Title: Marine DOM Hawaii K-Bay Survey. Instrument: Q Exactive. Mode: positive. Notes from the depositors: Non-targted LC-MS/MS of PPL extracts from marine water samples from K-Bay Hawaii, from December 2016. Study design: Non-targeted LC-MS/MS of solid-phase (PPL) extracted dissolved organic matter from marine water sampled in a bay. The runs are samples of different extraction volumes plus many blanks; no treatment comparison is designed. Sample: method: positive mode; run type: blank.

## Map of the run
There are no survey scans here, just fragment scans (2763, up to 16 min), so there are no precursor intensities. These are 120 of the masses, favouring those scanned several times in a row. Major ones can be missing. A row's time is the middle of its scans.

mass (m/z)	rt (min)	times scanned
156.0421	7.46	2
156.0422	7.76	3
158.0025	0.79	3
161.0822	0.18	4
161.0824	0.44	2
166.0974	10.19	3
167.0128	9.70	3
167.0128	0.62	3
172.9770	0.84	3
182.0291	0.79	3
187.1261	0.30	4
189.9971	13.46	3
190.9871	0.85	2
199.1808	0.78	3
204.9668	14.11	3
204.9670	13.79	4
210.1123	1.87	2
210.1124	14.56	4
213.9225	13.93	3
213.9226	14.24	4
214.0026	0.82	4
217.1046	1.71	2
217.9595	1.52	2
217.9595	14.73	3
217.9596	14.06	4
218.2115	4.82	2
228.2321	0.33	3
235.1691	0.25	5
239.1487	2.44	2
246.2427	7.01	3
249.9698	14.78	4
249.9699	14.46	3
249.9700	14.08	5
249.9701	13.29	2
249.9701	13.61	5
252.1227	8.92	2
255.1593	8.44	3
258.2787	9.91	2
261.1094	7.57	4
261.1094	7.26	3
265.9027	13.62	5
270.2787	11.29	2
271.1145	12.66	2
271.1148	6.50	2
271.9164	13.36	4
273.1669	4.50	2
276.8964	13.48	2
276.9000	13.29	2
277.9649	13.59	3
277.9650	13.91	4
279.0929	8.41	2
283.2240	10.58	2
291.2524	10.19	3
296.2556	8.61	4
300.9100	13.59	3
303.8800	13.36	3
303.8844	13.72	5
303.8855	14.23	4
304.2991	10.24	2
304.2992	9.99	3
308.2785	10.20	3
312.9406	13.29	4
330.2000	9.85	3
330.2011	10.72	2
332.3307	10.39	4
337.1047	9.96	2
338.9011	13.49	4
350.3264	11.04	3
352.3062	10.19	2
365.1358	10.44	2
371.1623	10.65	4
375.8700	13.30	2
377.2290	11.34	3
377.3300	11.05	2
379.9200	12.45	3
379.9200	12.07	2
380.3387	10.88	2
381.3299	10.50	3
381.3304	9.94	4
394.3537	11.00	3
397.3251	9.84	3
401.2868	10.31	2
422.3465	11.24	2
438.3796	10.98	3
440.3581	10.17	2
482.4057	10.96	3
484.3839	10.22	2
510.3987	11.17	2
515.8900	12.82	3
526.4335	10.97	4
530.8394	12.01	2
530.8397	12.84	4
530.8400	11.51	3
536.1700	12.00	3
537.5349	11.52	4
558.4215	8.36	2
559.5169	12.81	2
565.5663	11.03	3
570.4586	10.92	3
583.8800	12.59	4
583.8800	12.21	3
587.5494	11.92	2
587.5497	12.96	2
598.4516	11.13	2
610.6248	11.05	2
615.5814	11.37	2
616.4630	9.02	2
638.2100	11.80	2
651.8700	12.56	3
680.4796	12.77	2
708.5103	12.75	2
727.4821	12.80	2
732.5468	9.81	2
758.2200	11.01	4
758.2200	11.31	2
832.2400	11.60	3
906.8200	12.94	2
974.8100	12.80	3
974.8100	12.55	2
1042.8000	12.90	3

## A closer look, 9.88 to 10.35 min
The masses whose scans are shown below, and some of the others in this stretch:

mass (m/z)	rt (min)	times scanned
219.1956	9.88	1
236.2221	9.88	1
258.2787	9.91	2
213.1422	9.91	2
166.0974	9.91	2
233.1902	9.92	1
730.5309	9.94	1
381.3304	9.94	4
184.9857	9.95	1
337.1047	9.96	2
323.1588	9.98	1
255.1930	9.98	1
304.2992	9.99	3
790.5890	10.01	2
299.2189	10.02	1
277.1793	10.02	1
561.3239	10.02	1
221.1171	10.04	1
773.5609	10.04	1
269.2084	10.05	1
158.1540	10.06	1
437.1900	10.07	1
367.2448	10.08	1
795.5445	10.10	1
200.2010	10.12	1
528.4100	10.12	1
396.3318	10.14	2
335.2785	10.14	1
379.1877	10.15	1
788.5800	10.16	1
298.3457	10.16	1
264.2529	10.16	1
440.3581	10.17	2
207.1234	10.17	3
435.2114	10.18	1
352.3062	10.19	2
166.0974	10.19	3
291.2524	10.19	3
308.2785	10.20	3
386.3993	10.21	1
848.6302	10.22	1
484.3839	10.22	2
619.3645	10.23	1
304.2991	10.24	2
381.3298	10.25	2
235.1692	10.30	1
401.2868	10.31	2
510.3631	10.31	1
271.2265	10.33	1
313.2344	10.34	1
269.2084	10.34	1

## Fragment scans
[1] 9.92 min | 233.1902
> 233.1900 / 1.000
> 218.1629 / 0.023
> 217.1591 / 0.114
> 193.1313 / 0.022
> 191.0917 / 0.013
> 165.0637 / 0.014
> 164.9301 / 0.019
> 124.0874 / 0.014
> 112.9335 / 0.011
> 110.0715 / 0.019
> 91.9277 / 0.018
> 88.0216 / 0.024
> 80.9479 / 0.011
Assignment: C16H25O+; most likely C16H24O as [M+H]+. No structure assigned.

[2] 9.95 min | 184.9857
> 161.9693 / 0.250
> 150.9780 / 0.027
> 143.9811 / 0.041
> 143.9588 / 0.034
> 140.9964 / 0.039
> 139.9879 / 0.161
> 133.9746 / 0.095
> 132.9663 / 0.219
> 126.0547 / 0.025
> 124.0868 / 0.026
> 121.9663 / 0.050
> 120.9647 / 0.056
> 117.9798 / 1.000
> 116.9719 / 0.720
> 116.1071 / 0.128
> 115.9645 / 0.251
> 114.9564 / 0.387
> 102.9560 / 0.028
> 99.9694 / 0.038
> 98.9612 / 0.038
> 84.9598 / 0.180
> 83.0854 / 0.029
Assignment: Likely inorganic or metal-containing ion.

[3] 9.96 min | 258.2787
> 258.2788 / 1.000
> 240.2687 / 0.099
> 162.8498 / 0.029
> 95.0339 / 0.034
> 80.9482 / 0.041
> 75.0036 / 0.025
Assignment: C16H36NO+; most likely C16H35NO as [M+H]+. No structure assigned.

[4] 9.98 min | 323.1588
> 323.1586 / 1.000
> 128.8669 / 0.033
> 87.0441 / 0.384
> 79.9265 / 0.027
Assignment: Best ion formula, uncertain: C16H23N2O5+.
Fragment ions:
- 87.0441 C4H7O2+
- 323.1586 C16H23N2O5+ precursor
Possible structures for C16H22N2O5 [M+H]+ (probability):
- 2-[3-acetamido-N-(2-acetyloxyethyl)anilino]ethyl acetate, CC(=O)Nc1cccc(N(CCOC(C)=O)CCOC(C)=O)c1: 0.21
- none of these: 0.79

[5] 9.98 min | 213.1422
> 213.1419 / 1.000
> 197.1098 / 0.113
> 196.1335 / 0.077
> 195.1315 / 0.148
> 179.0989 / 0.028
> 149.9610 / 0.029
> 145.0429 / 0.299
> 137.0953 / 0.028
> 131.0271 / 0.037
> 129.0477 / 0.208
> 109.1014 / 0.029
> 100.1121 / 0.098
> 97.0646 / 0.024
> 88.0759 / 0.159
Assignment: Precursor loses H2O to 195.1315. No formula scored well. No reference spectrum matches.

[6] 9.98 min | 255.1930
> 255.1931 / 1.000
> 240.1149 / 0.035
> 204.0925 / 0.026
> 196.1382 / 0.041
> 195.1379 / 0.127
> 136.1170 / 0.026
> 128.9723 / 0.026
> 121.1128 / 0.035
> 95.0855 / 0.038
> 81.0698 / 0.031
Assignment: The ion is C13H28NaO3+. This ion alone may not settle the call.

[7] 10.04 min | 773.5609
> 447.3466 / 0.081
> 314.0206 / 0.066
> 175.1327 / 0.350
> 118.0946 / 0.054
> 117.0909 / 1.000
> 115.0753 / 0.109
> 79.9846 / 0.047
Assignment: Tentatively CC(O)COC(C)COC(C)COC(C)COC(C)COC(C)COC(C)COC(C)COC(C)COC(C)COC(C)COC(C)COC(C)CO (C39H80O14, [M+H]+). Class: Organooxygen compounds.
Fragment ions:
- 115.0753 C6H11O2+
- 117.0909 C6H13O2+
- 175.1327 C9H19O3+
Possible structures for C39H80O14 [M+H]+ (probability):
- CC(O)COC(C)COC(C)COC(C)COC(C)COC(C)COC(C)COC(C)COC(C)COC(C)COC(C)COC(C)COC(C)CO: 0.62
- none of these: 0.38

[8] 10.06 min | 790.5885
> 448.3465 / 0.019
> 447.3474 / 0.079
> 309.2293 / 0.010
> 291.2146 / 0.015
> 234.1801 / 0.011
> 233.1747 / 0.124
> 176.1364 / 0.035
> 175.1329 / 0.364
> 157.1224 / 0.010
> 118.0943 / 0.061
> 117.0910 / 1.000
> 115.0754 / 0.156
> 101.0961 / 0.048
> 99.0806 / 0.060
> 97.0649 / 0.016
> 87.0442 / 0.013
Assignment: Appears at about the same time as scan 7, and the two masses fit one molecule, C39H80O14, as [M+H]+ there and [M+NH4]+ here. [M+NH4]+ of C39H80O14, probably CC(O)COC(C)COC(C)COC(C)COC(C)COC(C)COC(C)COC(C)COC(C)COC(C)COC(C)COC(C)COC(C)CO.
Fragment ions:
- 99.0806 C6H11O+
- 101.0961 C6H13O+
- 115.0754 C6H11O2+
- 117.0910 C6H13O2+
- 175.1329 C9H19O3+
- 233.1747 C12H25O4+
Possible structures for C39H80O14 [M+NH4]+ (probability):
- CC(O)COC(C)COC(C)COC(C)COC(C)COC(C)COC(C)COC(C)COC(C)COC(C)COC(C)COC(C)COC(C)CO: 0.76
- none of these: 0.24

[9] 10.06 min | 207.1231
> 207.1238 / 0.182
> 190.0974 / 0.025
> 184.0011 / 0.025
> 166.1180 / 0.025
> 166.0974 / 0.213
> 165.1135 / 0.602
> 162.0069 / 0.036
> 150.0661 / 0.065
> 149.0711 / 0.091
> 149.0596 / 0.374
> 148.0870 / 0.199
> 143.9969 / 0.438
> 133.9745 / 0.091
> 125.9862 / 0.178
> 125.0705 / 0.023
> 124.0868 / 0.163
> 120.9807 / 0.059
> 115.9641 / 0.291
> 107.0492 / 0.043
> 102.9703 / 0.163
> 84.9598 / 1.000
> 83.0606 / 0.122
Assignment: Best ion formula, uncertain: C10H15N4O+. This scan alone may not settle the call. Some main peaks are unassigned, so the spectrum may be mixed.

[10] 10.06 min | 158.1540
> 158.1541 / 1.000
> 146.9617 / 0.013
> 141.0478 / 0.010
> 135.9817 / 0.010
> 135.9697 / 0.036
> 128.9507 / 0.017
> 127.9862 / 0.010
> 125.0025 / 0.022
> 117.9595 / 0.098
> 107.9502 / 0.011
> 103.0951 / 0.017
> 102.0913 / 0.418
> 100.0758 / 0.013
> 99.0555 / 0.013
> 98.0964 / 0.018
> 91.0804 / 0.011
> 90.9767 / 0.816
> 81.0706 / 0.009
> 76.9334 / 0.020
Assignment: C9H20NO+; most likely C9H19NO as [M+H]+. No structure assigned.

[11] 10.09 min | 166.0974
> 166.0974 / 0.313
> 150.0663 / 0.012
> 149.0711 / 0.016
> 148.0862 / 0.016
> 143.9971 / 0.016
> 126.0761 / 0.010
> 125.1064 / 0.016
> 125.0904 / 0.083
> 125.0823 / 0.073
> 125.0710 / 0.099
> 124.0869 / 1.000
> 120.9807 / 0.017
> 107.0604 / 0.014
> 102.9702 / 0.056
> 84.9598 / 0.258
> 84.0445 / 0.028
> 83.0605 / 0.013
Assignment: C8H12N3O+; most likely C8H11N3O as [M+H]+. No structure assigned.
Fragment ions:
- 124.0869 C6H10N3+ (C2H2O lost)
- 125.0710 C6H9N2O+ (C2H3N lost)
- 166.0974 C8H12N3O+ precursor
Possible structures for C8H11N3O [M+H]+ (probability):
- N-(2,4-diaminophenyl)acetamide, CC(=O)Nc1ccc(N)cc1N: 0.08
- CC(=O)Nc1cnc(C)nc1C (in silico): 0.05
- N-(2,5-dimethylpyrimidin-4-yl)acetamide, CC(=O)Nc1nc(C)ncc1C (in silico): 0.03
- none of these: 0.84

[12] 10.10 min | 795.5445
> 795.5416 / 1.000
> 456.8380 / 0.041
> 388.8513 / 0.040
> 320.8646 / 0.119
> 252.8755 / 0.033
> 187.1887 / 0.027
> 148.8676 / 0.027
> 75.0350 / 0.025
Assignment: Comes out with scan 7, and the two masses fit one molecule, C39H80O14, as [M+H]+ there and [M+Na]+ here. The ion is then C39H80NaO14+.

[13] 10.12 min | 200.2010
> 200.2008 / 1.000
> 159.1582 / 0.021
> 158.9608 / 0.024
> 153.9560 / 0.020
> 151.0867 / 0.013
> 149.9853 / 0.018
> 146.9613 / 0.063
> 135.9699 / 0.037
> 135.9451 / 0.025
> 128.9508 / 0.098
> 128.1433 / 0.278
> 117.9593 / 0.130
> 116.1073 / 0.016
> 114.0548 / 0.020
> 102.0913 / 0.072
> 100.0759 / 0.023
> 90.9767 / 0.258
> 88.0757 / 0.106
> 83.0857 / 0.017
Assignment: C12H26NO+; most likely C12H25NO as [M+H]+. No structure assigned.

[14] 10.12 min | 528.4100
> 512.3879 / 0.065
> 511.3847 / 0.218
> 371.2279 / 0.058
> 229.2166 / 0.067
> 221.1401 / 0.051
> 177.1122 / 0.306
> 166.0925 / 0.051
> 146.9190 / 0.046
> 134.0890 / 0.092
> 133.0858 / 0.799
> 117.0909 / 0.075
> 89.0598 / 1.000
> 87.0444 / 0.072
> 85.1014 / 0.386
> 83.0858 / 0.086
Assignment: Tentatively CCCCCCCCCCOCCOCCOCCOCCOCCOCCOCCOCCO or a related isomer (C26H54O9, [M+NH4]+). Class: Organooxygen compounds.
Fragment ions:
- 83.0858 C6H11+
- 85.1014 C6H13+
- 87.0444 C4H7O2+
- 89.0598 C4H9O2+
- 117.0909 C6H13O2+
- 133.0858 C6H13O3+
- 177.1122 C8H17O4+
- 229.2166 C14H29O2+
- 371.2279 C16H35O9+
- 511.3847 C26H55O9+ (NH3 lost)

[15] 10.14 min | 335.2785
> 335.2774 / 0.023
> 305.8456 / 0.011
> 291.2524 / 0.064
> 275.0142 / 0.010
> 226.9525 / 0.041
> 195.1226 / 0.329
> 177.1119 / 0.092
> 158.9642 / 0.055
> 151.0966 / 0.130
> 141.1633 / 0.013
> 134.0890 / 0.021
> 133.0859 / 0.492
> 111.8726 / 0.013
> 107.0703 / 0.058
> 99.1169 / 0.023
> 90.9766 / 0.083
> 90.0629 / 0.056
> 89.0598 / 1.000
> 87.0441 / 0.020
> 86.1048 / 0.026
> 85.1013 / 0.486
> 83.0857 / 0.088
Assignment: Tentatively 2-[2-[2-(2-decoxyethoxy)ethoxy]ethoxy]ethanol, CCCCCCCCCCOCCOCCOCCOCCO or a related isomer (C18H38O5, [M+H]+). Class: Organooxygen compounds.
Fragment ions:
- 83.0857 C6H11+
- 85.1013 C6H13+
- 107.0703 C4H11O3+
- 151.0966 C6H15O4+
- 195.1226 C8H19O5+
- 291.2524 C16H35O4+ (C2H4O lost)
- 335.2774 C18H39O5+ precursor

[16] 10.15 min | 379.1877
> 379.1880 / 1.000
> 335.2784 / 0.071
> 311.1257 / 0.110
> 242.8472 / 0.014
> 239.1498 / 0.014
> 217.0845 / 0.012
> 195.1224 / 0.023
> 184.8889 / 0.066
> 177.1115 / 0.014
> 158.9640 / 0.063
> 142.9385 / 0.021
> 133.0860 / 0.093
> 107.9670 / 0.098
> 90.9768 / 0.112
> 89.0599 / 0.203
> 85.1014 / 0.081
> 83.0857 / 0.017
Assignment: Precursor loses C5H8 to 311.1257. No formula scored well. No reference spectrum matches.

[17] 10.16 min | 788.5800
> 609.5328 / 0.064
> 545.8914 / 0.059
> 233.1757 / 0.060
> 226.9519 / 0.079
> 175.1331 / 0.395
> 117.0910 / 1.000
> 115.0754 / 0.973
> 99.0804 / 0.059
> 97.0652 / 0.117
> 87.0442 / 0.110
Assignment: No formula scored well. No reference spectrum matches.

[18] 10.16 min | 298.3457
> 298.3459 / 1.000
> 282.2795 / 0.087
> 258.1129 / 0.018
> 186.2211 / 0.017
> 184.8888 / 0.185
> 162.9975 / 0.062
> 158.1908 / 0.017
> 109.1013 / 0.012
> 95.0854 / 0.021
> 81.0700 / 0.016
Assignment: Best ion formula, uncertain: C20H44N+. This scan alone may not settle the call.

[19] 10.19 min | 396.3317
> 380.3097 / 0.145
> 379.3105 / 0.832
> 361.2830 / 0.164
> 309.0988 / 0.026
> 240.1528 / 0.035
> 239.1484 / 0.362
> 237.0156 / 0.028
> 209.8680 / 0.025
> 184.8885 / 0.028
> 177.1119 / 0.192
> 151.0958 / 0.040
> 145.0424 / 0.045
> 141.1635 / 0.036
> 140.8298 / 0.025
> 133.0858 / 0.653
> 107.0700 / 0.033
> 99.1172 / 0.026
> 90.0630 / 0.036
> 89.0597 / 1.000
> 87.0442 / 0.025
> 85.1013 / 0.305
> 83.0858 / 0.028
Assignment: Tentatively 2-[2-[2-[2-(2-decoxyethoxy)ethoxy]ethoxy]ethoxy]ethanol, CCCCCCCCCCOCCOCCOCCOCCOCCO or a related isomer (C20H42O6, [M+NH4]+). Class: Organooxygen compounds.
Fragment ions:
- 85.1013 C6H13+
- 89.0597 C4H9O2+
- 133.0858 C6H13O3+
- 177.1119 C8H17O4+
- 239.1484 C10H23O6+
Possible structures for C20H42O6 [M+NH4]+ (probability):
- 2-[2-[2-[2-(2-decoxyethoxy)ethoxy]ethoxy]ethoxy]ethanol, CCCCCCCCCCOCCOCCOCCOCCOCCO: 0.35
- CC(C)CCCCCCCOCCOCCOCCOCCOCCO: 0.11
- CCCCCCC(C)CCOCCOCCOCCOCCOCCO: 0.05
- CCCCC(C)CCCCOCCOCCOCCOCCOCCO: 0.05
- CCCCCCCC(C)COCCOCCOCCOCCOCCO: 0.05
- none of these: 0.39

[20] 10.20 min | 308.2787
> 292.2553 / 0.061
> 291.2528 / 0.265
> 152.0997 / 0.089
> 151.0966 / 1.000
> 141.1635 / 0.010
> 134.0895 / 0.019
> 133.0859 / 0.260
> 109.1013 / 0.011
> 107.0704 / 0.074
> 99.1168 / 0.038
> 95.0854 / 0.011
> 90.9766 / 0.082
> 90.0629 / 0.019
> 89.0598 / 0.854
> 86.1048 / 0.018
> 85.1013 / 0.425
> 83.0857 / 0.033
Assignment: Tentatively 2-[2-(2-decoxyethoxy)ethoxy]ethanol, CCCCCCCCCCOCCOCCOCCO or a related isomer (C16H34O4, [M+NH4]+). Class: Organooxygen compounds.
Fragment ions:
- 85.1013 C6H13+
- 107.0704 C4H11O3+
- 151.0966 C6H15O4+
- 291.2528 C16H35O4+ (NH3 lost)

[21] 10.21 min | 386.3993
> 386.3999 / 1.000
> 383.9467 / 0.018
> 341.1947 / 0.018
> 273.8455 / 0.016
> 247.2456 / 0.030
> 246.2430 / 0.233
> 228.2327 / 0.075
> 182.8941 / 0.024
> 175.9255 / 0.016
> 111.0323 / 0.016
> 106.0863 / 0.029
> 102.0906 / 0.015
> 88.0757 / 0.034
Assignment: The ion is C24H52NO2+.
Fragment ions:
- 88.0757 C4H10NO+
- 102.0906 C5H12NO+
- 106.0863 C4H12NO2+
- 228.2327 C14H30NO+
- 246.2430 C14H32NO2+
- 386.3999 C24H52NO2+ precursor
Possible structures (probability):
- didecyl-bis(2-hydroxyethyl)azanium, CCCCCCCCCC[N+](CCO)(CCO)CCCCCCCCCC as [M]+: 0.26
- Bis-(2-decyloxy-ethyl)-amine, CCCCCCCCCCOCCNCCOCCCCCCCCCC as [M+H]+: 0.07
- none of these: 0.67

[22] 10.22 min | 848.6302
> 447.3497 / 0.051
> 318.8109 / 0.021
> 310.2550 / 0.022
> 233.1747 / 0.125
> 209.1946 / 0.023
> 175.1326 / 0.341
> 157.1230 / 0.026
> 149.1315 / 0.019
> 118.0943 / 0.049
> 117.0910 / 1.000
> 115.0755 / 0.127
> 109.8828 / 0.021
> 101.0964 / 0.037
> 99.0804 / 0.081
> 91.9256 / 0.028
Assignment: [M+NH4]+ of C42H86O15, probably CC(O)COC(C)COC(C)COC(C)COC(C)COC(C)COC(C)COC(C)COC(C)COC(C)COC(C)COC(C)COC(C)COC(C)CO. Class: Organooxygen compounds.
Fragment ions:
- 99.0804 C6H11O+
- 115.0755 C6H11O2+
- 117.0910 C6H13O2+
- 175.1326 C9H19O3+
- 233.1747 C12H25O4+
Possible structures for C42H86O15 [M+NH4]+ (probability):
- CC(O)COC(C)COC(C)COC(C)COC(C)COC(C)COC(C)COC(C)COC(C)COC(C)COC(C)COC(C)COC(C)COC(C)CO: 0.78
- none of these: 0.22

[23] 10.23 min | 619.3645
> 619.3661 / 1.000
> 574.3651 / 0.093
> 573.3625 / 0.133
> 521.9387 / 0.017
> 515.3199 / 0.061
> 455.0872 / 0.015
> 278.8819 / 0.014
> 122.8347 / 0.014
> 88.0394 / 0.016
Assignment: Precursor loses CH2O2 to 573.3625. No formula scored well. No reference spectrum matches.

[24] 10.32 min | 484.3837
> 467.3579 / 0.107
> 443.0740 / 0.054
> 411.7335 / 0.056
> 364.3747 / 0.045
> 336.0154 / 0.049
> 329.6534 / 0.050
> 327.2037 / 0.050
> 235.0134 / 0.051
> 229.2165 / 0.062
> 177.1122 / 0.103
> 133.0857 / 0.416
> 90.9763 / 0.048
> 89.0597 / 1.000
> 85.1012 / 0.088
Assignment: Tentatively CCCCCCCCCCOCCOCCOCCOCCOCCOCCOCCO or a related isomer (C24H50O8, [M+NH4]+). Class: Organooxygen compounds.
Fragment ions:
- 85.1012 C6H13+
- 89.0597 C4H9O2+
- 133.0857 C6H13O3+
- 177.1122 C8H17O4+
- 229.2165 C14H29O2+
- 327.2037 C14H31O8+
- 467.3579 C24H51O8+ (NH3 lost)

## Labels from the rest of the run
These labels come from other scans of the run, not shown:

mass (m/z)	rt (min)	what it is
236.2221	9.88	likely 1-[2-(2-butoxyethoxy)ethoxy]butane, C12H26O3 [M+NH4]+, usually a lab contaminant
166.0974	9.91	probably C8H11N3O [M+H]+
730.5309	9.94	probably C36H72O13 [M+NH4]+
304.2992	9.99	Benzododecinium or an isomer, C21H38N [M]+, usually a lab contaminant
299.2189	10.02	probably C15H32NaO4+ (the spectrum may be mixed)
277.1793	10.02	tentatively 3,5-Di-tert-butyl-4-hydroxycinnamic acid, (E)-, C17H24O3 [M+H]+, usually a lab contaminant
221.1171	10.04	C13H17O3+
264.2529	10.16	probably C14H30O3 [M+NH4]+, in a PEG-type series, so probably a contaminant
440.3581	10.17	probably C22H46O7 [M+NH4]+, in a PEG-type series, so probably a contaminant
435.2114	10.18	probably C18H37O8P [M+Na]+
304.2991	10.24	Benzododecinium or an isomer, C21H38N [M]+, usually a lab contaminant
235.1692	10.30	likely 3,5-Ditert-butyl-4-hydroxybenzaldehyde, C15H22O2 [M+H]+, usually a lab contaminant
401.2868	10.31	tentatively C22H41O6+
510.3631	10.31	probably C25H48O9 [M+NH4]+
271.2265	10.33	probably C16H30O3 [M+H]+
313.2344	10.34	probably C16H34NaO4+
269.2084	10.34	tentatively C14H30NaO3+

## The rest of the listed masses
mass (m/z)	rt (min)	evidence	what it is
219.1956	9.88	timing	probably [M+H]+ of the molecule that gives 236.2221 (likely 1-[2-(2-butoxyethoxy)ethoxy]butane), usually a lab contaminant
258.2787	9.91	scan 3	probably C16H35NO [M+H]+
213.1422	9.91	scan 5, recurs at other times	unassigned (perhaps background, or a peak's tail)
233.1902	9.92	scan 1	probably C16H24O [M+H]+
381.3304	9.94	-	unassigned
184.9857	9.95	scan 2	probably an inorganic or metal-containing ion
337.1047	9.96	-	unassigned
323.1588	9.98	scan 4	tentatively C16H23N2O5+
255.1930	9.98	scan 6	probably C13H28NaO3+
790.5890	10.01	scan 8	likely CC(O)COC(C)COC(C)COC(C)COC(C)COC(C)COC(C)COC(C)COC(C)COC(C)COC(C)COC(C)COC(C)CO, C39H80O14 [M+NH4]+, usually a lab contaminant
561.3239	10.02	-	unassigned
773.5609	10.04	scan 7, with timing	probably [M+H]+ of the molecule that gives 790.5890 (C39H80O14), usually a lab contaminant
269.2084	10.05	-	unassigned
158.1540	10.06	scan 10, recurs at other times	probably C9H19NO [M+H]+ (perhaps background, or a peak's tail)
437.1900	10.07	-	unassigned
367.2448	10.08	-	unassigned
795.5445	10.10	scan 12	probably C39H80NaO14+
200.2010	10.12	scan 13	probably C12H25NO [M+H]+
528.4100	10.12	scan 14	tentatively CCCCCCCCCCOCCOCCOCCOCCOCCOCCOCCOCCO or an isomer, C26H54O9 [M+NH4]+, usually a lab contaminant
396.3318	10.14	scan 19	tentatively 2-[2-[2-[2-(2-decoxyethoxy)ethoxy]ethoxy]ethoxy]ethanol or an isomer, C20H42O6 [M+NH4]+, usually a lab contaminant
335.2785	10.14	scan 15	tentatively 2-[2-[2-(2-decoxyethoxy)ethoxy]ethoxy]ethanol or an isomer, C18H38O5 [M+H]+, usually a lab contaminant
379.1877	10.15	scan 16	unassigned
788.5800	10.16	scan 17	unassigned
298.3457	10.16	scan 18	tentatively C20H44N+
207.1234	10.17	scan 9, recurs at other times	tentatively C10H15N4O+ (the spectrum may be mixed) (perhaps background, or a peak's tail)
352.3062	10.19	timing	probably [M+NH4]+ of the molecule that gives 335.2785 (C18H38O5), usually a lab contaminant
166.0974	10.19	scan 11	probably C8H11N3O [M+H]+
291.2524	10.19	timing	probably [M+H]+ of the molecule that gives 308.2785 (tentatively 2-[2-(2-decoxyethoxy)ethoxy]ethanol or an isomer), usually a lab contaminant
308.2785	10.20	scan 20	tentatively 2-[2-(2-decoxyethoxy)ethoxy]ethanol or an isomer, C16H34O4 [M+NH4]+, usually a lab contaminant
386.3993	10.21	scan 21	C24H52NO2+
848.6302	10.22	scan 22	likely CC(O)COC(C)COC(C)COC(C)COC(C)COC(C)COC(C)COC(C)COC(C)COC(C)COC(C)COC(C)COC(C)COC(C)CO, C42H86O15 [M+NH4]+, usually a lab contaminant
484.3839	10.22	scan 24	tentatively CCCCCCCCCCOCCOCCOCCOCCOCCOCCOCCO or an isomer, C24H50O8 [M+NH4]+, usually a lab contaminant
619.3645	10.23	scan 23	unassigned
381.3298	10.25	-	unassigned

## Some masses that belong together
- At 9.88 min, 2 masses probably come from one molecule, likely 1-[2-(2-butoxyethoxy)ethoxy]butane (C12H26O3), usually a lab contaminant: 236.2221 [M+NH4]+ and 219.1956 [M+H]+.
- At 10.01 min, 2 masses probably come from one molecule, likely CC(O)COC(C)COC(C)COC(C)COC(C)COC(C)COC(C)COC(C)COC(C)COC(C)COC(C)COC(C)COC(C)CO (C39H80O14), usually a lab contaminant: 790.5890 [M+NH4]+ and 773.5609 [M+H]+.
- At 10.14 min, 2 masses probably come from one molecule, tentatively 2-[2-[2-(2-decoxyethoxy)ethoxy]ethoxy]ethanol or an isomer (C18H38O5), usually a lab contaminant: 335.2785 [M+H]+ and 352.3062 [M+NH4]+.
- At 10.20 min, 2 masses probably come from one molecule, tentatively 2-[2-(2-decoxyethoxy)ethoxy]ethanol or an isomer (C16H34O4), usually a lab contaminant: 308.2785 [M+NH4]+ and 291.2524 [M+H]+.